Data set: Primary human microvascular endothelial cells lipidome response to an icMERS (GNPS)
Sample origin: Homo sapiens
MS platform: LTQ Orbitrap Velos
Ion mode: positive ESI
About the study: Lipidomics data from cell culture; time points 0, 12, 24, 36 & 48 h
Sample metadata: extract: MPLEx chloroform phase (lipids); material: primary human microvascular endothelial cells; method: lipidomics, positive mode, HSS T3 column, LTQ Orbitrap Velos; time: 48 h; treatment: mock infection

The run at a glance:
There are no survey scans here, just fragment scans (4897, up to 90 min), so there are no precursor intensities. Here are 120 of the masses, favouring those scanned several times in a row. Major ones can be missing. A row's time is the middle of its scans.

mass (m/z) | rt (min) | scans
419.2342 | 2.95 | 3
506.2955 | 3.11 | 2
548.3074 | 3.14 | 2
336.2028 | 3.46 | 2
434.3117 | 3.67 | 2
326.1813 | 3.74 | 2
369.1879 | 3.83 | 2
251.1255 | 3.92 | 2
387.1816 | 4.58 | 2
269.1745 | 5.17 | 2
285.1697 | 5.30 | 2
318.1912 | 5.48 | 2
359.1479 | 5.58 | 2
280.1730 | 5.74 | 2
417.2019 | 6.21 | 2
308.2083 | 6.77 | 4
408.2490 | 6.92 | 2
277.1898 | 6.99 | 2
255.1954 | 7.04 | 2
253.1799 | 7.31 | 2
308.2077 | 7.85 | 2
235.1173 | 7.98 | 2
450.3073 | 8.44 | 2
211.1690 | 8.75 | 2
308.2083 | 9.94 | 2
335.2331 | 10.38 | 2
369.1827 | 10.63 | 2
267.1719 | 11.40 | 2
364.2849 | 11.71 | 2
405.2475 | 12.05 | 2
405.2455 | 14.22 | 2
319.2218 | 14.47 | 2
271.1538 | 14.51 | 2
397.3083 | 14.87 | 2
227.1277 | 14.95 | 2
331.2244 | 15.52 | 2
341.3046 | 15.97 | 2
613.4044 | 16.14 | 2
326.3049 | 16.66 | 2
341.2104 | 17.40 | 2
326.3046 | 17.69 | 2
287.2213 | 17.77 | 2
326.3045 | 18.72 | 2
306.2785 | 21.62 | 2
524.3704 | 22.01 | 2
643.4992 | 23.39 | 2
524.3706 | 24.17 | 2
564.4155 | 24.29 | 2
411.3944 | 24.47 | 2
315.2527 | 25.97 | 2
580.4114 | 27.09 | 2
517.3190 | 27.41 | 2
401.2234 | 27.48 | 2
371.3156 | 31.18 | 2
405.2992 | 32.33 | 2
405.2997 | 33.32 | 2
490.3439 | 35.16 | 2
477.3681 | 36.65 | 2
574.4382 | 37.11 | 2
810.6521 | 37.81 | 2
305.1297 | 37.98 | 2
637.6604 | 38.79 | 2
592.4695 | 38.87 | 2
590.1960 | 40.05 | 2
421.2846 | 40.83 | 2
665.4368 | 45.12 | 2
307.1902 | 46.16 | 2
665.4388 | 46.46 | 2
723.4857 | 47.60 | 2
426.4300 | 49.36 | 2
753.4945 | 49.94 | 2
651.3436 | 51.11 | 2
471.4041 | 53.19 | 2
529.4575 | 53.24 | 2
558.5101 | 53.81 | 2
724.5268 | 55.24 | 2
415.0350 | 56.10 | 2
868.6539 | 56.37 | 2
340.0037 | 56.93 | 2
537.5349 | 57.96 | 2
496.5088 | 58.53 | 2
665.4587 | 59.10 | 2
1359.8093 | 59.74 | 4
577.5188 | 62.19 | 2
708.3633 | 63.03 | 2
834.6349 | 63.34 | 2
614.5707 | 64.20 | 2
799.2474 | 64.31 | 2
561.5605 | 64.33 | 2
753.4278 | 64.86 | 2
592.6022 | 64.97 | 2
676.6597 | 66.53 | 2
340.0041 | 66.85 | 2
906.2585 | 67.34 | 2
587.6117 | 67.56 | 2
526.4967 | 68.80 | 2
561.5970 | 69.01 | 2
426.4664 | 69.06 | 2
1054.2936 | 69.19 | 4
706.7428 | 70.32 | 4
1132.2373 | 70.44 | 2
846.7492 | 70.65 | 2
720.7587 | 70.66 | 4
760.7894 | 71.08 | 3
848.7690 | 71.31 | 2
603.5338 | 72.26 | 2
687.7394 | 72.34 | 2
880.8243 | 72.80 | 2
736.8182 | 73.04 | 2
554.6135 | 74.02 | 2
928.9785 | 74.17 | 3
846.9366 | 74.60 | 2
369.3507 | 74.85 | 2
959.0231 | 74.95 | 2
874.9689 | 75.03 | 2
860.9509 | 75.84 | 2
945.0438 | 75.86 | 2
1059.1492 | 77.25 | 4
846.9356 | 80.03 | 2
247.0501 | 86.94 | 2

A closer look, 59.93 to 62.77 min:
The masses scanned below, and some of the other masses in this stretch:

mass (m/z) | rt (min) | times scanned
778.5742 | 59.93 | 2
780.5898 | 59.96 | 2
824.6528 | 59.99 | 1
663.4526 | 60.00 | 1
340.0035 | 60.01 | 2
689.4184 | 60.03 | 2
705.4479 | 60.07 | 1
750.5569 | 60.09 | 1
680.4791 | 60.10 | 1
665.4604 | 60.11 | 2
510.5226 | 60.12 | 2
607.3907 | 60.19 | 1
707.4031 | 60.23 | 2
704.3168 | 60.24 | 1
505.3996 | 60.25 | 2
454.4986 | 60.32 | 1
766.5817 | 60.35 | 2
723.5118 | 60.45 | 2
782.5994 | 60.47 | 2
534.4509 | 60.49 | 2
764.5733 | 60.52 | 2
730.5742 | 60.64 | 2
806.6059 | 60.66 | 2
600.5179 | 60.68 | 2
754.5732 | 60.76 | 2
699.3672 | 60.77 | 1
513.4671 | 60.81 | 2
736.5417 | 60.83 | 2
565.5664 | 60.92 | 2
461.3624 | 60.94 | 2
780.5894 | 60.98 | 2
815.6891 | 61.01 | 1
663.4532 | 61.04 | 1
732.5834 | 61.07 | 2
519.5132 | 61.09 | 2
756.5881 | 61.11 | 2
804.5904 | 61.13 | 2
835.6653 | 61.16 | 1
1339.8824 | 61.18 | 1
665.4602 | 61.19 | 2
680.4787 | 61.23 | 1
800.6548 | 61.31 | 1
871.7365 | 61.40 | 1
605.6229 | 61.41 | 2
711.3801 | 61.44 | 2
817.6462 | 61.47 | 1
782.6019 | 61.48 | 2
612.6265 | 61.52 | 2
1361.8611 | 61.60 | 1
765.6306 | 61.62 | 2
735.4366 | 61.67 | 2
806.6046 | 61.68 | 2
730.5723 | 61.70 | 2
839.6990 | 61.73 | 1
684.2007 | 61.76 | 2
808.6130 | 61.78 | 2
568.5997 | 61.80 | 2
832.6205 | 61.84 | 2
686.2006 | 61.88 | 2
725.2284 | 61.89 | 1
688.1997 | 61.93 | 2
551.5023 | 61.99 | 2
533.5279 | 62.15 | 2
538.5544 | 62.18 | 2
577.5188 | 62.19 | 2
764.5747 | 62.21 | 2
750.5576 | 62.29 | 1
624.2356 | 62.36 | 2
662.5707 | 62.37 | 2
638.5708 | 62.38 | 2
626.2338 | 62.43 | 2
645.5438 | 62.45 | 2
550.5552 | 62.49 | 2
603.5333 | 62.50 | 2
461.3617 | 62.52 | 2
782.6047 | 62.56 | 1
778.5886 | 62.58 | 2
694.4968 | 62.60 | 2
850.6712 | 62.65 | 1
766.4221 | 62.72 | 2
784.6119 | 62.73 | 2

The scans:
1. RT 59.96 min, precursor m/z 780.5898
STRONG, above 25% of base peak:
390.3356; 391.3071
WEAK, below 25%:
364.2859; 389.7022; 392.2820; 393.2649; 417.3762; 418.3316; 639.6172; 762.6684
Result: Assigned product ions: 390.3356 C25H44NO2+, 364.2859 C22H38NO3+. Probably PE 40:3, C45H84NO8P, as [M+H-H2O]+.

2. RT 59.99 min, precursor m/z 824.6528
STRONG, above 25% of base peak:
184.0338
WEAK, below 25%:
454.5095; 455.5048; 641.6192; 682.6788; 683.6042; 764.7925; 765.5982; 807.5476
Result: Ion formula probably C48H91NO7P+. Some main peaks are unassigned, so the spectrum may be mixed.

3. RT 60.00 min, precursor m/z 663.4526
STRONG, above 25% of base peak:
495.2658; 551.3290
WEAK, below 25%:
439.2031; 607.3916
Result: Precursor loses C4H8 to 607.3916. Peaks explained: 607.3916 C38H56O4P+, 551.3290 C34H48O4P+, 495.2658 C30H40O4P+, 439.2031 C26H32O4P+. [M+H]+ of C42H63O4P; probably Tris(2,4-di-tert-butylphenyl)phosphate, CC(C)(C)c1ccc(OP(=O)(Oc2ccc(C(C)(C)C)cc2C(C)(C)C)Oc2ccc(C(C)(C)C)cc2C(C)(C)C)c(C(C)(C)C)c1 or a near isomer. Likely class: Organic phosphoric acids and derivatives.
Chance of each structure for C42H63O4P [M+H]+: Tris(2,4-di-tert-butylphenyl)phosphate, CC(C)(C)c1ccc(OP(=O)(Oc2ccc(C(C)(C)C)cc2C(C)(C)C)Oc2ccc(C(C)(C)C)cc2C(C)(C)C)c(C(C)(C)C)c1 (40%); tris(3,5-ditert-butylphenyl) phosphate, CC(C)(C)c1cc(OP(=O)(Oc2cc(C(C)(C)C)cc(C(C)(C)C)c2)Oc2cc(C(C)(C)C)cc(C(C)(C)C)c2)cc(C(C)(C)C)c1 (4%); none of these (56%)

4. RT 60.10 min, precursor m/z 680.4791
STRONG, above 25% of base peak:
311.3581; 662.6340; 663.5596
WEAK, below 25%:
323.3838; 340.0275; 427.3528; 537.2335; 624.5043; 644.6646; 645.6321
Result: Ion formula probably C42H67NO4P+. Another ion of the same compound would help confirm this. Some main peaks are unassigned, so the spectrum may be mixed.

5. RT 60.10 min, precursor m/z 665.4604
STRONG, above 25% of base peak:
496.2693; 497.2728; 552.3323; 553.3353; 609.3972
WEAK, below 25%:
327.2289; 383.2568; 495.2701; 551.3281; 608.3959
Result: Precursor loses C4H8 to 609.3972. Ion formula probably C42H64O4P+. What was isolated is the M+2 isotope of that ion.

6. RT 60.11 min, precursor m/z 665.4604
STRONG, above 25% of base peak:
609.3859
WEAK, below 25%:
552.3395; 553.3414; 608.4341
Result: Ion formula probably C42H64O4P+. What was isolated is the M+2 isotope of that ion.

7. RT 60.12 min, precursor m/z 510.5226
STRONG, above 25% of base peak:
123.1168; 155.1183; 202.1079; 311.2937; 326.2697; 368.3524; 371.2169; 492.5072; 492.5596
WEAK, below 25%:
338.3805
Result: Ion formula probably C33H68NO2+. A better scan would help confirm this.

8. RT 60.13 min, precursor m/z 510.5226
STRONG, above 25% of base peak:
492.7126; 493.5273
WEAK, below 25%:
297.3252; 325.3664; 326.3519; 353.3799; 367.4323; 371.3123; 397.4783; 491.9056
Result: Ion formula probably C33H68NO2+. A better scan would help confirm this. Some main peaks are unassigned, so the spectrum may be mixed.

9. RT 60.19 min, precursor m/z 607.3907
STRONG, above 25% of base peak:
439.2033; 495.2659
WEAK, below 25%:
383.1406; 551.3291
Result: Precursor loses C4H8 to 551.3291. Peaks explained: 495.2659 C30H40O4P+, 439.2033 C26H32O4P+. C38H56O4P+; most likely C38H55O4P as [M+H]+. No structure assigned. Likely class: Organic phosphoric acids and derivatives.
Chance of each structure for C38H55O4P [M+H]+: CC(C)(C)c1ccc(OP(=O)(Oc2ccc(C(C)(C)C)cc2C(C)(C)C)Oc2ccc(C(C)(C)C)cc2C(C)(C)C)cc1 (in silico) (16%); (2-tert-butylphenyl) bis(2,4-ditert-butylphenyl) phosphate, CC(C)(C)c1ccc(OP(=O)(Oc2ccccc2C(C)(C)C)Oc2ccc(C(C)(C)C)cc2C(C)(C)C)c(C(C)(C)C)c1 (4%); none of these (80%)

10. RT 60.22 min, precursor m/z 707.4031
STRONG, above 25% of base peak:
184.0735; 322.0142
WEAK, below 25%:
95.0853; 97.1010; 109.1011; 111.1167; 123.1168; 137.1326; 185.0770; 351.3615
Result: Small ions: 123.1168 C9H15+, 111.1167 C8H15+, 109.1011 C8H13+, 97.1010 C7H13+, 95.0853 C7H11+. Formula: undetermined. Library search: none.

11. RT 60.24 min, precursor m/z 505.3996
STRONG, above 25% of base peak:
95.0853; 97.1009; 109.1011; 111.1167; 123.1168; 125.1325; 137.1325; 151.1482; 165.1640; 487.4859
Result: Small ions: 151.1482 C11H19+, 137.1325 C10H17+, 123.1168 C9H15+, 109.1011 C8H13+, 95.0853 C7H11+. Formula: undetermined. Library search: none.

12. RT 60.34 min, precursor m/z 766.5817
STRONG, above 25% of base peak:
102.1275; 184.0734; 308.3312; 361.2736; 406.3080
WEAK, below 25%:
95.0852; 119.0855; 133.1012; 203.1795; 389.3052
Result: Small ions: 133.1012 C10H13+, 119.0855 C9H11+, 102.1275 C6H16N+, 95.0852 C7H11+. Formula: undetermined. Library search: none.

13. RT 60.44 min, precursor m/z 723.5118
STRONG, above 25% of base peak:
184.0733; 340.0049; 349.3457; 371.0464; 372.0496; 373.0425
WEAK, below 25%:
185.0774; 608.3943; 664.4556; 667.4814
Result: Formula: undetermined. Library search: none.

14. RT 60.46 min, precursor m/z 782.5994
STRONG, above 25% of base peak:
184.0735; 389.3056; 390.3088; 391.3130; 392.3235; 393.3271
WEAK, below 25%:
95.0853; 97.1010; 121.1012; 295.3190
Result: Small ions: 121.1012 C9H13+, 97.1010 C7H13+, 95.0853 C7H11+. Formula: undetermined. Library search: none.

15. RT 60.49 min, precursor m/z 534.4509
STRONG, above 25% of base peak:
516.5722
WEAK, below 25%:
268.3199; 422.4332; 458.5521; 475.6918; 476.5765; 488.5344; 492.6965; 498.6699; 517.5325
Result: Ion formula C33H60NO4+; adduct and structure open. A better scan would help confirm this.

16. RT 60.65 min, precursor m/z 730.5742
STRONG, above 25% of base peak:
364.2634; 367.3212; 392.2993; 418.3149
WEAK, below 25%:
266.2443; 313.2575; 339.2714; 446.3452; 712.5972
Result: Ion formula probably C41H81NO7P+. Likely class: Glycerophospholipids.

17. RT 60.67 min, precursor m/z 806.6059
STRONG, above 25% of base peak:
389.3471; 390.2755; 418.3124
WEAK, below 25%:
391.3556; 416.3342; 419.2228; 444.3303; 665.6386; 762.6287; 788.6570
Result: Fragments: 418.3124 C29H40NO+, 390.2755 C20H41NO4P+. C47H85NO7P+; most likely C47H86NO8P as [M+H-H2O]+. No structure assigned. Likely class: Glycerophospholipids.

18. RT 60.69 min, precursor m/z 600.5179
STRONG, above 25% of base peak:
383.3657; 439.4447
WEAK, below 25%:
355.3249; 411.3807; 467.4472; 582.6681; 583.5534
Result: Ion formula C35H70NO6+; adduct and structure open. A better scan would help confirm this. Some main peaks are unassigned, so the spectrum may be mixed.

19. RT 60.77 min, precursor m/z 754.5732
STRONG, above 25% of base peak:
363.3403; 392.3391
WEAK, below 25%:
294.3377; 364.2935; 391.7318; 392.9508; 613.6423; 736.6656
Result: Ion formula probably C43H81NO7P+.

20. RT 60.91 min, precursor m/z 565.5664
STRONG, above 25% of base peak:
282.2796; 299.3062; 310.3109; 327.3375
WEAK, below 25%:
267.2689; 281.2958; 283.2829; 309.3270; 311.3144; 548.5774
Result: Peaks explained: 327.3375 C20H43N2O+, 310.3109 C20H40NO+, 309.3270 C20H41N2+, 299.3062 C18H39N2O+, 282.2796 C18H36NO+, 281.2958 C18H37N2+. [M+H]+ of C36H72N2O2; probably N-[2-(hexadecanoylamino)ethyl]octadecanamide, CCCCCCCCCCCCCCCCCC(=O)NCCNC(=O)CCCCCCCCCCCCCCC or a near isomer. Likely class: Fatty Acyls.

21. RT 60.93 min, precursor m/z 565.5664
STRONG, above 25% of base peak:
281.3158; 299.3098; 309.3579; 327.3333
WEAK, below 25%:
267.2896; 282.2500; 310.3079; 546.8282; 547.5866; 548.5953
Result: Ion formula C36H73N2O2+; adduct and structure open. A better scan would help confirm this. Some main peaks are unassigned, so the spectrum may be mixed.

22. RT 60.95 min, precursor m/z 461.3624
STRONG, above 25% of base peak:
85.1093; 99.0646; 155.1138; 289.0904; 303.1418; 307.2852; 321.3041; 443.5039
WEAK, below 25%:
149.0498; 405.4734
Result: Ion formula C29H49O4+; adduct and structure open. A better scan would help confirm this. Some main peaks are unassigned, so the spectrum may be mixed.

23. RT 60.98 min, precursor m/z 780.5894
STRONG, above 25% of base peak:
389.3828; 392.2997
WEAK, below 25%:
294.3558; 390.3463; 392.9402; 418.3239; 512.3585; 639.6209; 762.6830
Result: Ion formula probably C45H83NO7P+.

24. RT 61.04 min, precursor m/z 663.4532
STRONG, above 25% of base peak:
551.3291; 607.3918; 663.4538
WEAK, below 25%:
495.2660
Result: Precursor loses C4H8 to 607.3918. Fragments: 607.3918 C38H56O4P+, 551.3291 C34H48O4P+, 495.2660 C30H40O4P+. Likely Tris(2,4-di-tert-butylphenyl)phosphate, CC(C)(C)c1ccc(OP(=O)(Oc2ccc(C(C)(C)C)cc2C(C)(C)C)Oc2ccc(C(C)(C)C)cc2C(C)(C)C)c(C(C)(C)C)c1 (C42H63O4P, [M+H]+). Likely class: Organic phosphoric acids and derivatives.
Chance of each structure for C42H63O4P [M+H]+: Tris(2,4-di-tert-butylphenyl)phosphate, CC(C)(C)c1ccc(OP(=O)(Oc2ccc(C(C)(C)C)cc2C(C)(C)C)Oc2ccc(C(C)(C)C)cc2C(C)(C)C)c(C(C)(C)C)c1 (78%); none of these (22%)

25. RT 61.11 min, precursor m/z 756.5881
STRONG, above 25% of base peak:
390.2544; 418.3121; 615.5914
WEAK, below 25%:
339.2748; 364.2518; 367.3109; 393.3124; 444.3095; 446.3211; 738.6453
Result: Probably PE 38:1, C43H84NO8P, as [M+H-H2O]+. A better scan would help confirm this.

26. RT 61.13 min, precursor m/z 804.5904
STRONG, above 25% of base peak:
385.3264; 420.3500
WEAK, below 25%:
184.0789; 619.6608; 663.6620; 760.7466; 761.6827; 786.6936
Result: Ion formula C47H83NO7P+; adduct and structure open. Likely class: Glycerophospholipids. A better scan would help confirm this.

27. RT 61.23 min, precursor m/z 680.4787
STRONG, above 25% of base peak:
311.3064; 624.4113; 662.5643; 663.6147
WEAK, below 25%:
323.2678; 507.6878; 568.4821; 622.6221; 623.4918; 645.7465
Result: Ion formula probably C42H67NO4P+. Another ion of the same compound would help confirm this. Some main peaks are unassigned, so the spectrum may be mixed.

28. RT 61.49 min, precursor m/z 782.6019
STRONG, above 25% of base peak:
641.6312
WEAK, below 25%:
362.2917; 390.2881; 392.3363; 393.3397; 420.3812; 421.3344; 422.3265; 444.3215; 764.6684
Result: Ion formula C45H85NO7P+; adduct and structure open. A better scan would help confirm this.

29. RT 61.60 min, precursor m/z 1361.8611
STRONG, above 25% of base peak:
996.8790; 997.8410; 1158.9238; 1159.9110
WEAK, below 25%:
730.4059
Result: C68H126N2NaO23+; most likely C68H126N2O23 as [M+Na]+. No structure assigned. A better scan would help confirm this.

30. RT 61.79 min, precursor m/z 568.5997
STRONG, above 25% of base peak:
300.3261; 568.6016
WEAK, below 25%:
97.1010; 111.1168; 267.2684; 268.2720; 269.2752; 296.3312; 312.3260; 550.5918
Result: Tentative formulas, best first: C37H78NO2+, score 0.81. Top candidate: [M+H]+ of C37H77NO2. Assuming C37H78NO2+: assigned product ions: 300.3261 C19H42NO+, 296.3312 C20H42N+, 267.2684 C18H35O+. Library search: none.

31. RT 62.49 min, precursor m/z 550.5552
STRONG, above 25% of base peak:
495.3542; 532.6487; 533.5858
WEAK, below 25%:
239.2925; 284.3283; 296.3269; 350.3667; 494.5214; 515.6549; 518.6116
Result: Likely inorganic or metal-containing ion.

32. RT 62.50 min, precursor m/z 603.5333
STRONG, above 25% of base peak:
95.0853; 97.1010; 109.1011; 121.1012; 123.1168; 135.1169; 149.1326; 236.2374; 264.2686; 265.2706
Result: Ion formula probably C39H71O4+. A better scan would help confirm this.

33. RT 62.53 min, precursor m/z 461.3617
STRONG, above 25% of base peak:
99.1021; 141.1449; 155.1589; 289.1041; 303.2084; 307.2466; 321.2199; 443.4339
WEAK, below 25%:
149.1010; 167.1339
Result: Ion formula C29H49O4+; adduct and structure open. A better scan would help confirm this. Some main peaks are unassigned, so the spectrum may be mixed.

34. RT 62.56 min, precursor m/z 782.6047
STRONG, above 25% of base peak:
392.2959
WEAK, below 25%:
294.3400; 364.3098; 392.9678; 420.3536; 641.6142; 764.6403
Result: C45H85NO7P+; most likely C45H84NO7P as [M+H]+. No structure assigned. Likely class: Glycerophospholipids.

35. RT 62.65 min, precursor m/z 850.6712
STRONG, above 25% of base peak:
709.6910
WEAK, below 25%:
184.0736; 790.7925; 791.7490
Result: Ion formula probably C50H93NO7P+. A better scan would help confirm this.

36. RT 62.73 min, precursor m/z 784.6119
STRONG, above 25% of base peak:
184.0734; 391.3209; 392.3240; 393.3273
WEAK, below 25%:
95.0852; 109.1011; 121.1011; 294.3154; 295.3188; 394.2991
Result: Small ions: 121.1011 C9H13+, 109.1011 C8H13+, 95.0852 C7H11+. Formula: undetermined. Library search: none.

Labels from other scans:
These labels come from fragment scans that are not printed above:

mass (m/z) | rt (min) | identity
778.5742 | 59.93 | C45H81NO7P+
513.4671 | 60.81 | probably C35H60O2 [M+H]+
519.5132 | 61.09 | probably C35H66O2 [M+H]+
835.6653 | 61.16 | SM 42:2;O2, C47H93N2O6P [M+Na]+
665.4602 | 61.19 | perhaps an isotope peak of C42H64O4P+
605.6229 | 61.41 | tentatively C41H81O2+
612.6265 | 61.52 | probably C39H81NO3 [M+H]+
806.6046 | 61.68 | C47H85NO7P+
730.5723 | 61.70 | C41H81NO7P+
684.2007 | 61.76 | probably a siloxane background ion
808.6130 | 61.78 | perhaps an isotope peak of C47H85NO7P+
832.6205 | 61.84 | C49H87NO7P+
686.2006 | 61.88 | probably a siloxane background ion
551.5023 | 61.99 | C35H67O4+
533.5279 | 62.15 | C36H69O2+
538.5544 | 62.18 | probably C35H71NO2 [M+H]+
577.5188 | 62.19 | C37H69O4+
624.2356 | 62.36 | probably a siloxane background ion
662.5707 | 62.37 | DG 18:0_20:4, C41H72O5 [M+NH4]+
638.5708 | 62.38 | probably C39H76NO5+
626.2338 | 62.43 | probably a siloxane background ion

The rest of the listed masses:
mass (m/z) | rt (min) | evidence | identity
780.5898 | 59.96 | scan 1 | likely PE 40:3, C45H84NO8P [M+H-H2O]+
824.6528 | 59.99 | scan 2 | tentatively C48H91NO7P+ (the spectrum may be mixed)
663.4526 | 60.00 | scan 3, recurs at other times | likely Tris(2,4-di-tert-butylphenyl)phosphate or an isomer, C42H63O4P [M+H]+, usually a lab contaminant (perhaps background, or a peak's tail)
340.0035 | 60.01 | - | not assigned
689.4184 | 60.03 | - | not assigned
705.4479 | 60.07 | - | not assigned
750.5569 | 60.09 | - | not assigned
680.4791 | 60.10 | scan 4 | tentatively C42H67NO4P+ (the spectrum may be mixed)
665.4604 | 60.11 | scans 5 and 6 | perhaps an isotope peak of C42H64O4P+
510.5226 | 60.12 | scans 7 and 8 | tentatively C33H68NO2+
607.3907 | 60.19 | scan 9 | probably C38H55O4P [M+H]+
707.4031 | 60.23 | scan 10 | not assigned
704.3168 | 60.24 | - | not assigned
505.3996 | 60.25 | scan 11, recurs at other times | not assigned (perhaps background, or a peak's tail)
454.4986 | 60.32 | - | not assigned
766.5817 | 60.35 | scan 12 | not assigned
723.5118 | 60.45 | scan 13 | not assigned
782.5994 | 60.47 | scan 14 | not assigned
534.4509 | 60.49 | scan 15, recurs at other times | probably C33H60NO4+ (perhaps background, or a peak's tail)
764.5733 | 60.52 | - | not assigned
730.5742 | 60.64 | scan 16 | tentatively C41H81NO7P+
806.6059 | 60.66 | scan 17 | probably C47H86NO8P [M+H-H2O]+
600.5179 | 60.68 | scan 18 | probably C35H70NO6+ (the spectrum may be mixed)
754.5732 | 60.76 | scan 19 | tentatively C43H81NO7P+
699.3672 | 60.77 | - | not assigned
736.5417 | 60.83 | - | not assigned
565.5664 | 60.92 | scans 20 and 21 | likely N-[2-(hexadecanoylamino)ethyl]octadecanamide or an isomer, C36H72N2O2 [M+H]+, usually a lab contaminant
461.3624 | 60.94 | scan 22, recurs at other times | probably C29H49O4+ (the spectrum may be mixed) (perhaps background, or a peak's tail)
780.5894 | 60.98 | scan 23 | tentatively C45H83NO7P+
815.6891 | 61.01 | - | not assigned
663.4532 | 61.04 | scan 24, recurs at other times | likely Tris(2,4-di-tert-butylphenyl)phosphate, C42H63O4P [M+H]+, usually a lab contaminant (perhaps background, or a peak's tail)
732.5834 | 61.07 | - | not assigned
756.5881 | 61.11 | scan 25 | likely PE 38:1, C43H84NO8P [M+H-H2O]+
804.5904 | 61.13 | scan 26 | probably C47H83NO7P+
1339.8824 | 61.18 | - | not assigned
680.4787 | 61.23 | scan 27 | tentatively C42H67NO4P+ (the spectrum may be mixed)
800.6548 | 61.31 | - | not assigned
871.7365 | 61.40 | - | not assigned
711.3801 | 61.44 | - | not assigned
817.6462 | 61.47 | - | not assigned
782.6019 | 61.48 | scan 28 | probably C45H85NO7P+
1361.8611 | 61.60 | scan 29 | probably C68H126N2O23 [M+Na]+
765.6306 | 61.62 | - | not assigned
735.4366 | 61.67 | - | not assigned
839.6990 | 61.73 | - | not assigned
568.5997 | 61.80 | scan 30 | not assigned
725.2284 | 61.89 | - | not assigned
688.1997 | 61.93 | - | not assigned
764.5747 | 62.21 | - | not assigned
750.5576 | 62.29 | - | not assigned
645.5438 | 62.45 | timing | probably [M+H]+ of the molecule that gives 662.5707 (DG 18:0_20:4)
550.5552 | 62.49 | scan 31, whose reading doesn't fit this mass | not assigned
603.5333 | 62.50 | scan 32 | tentatively C39H71O4+
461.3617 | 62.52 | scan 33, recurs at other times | probably C29H49O4+ (the spectrum may be mixed) (perhaps background, or a peak's tail)
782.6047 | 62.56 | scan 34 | probably C45H84NO7P [M+H]+
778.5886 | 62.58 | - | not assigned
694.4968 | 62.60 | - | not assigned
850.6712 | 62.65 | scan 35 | tentatively C50H93NO7P+
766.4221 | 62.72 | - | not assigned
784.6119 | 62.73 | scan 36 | not assigned

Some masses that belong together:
- At 62.37 min, 2 masses probably come from one molecule, DG 18:0_20:4 (C41H72O5): 662.5707 [M+NH4]+ and 645.5438 [M+H]+.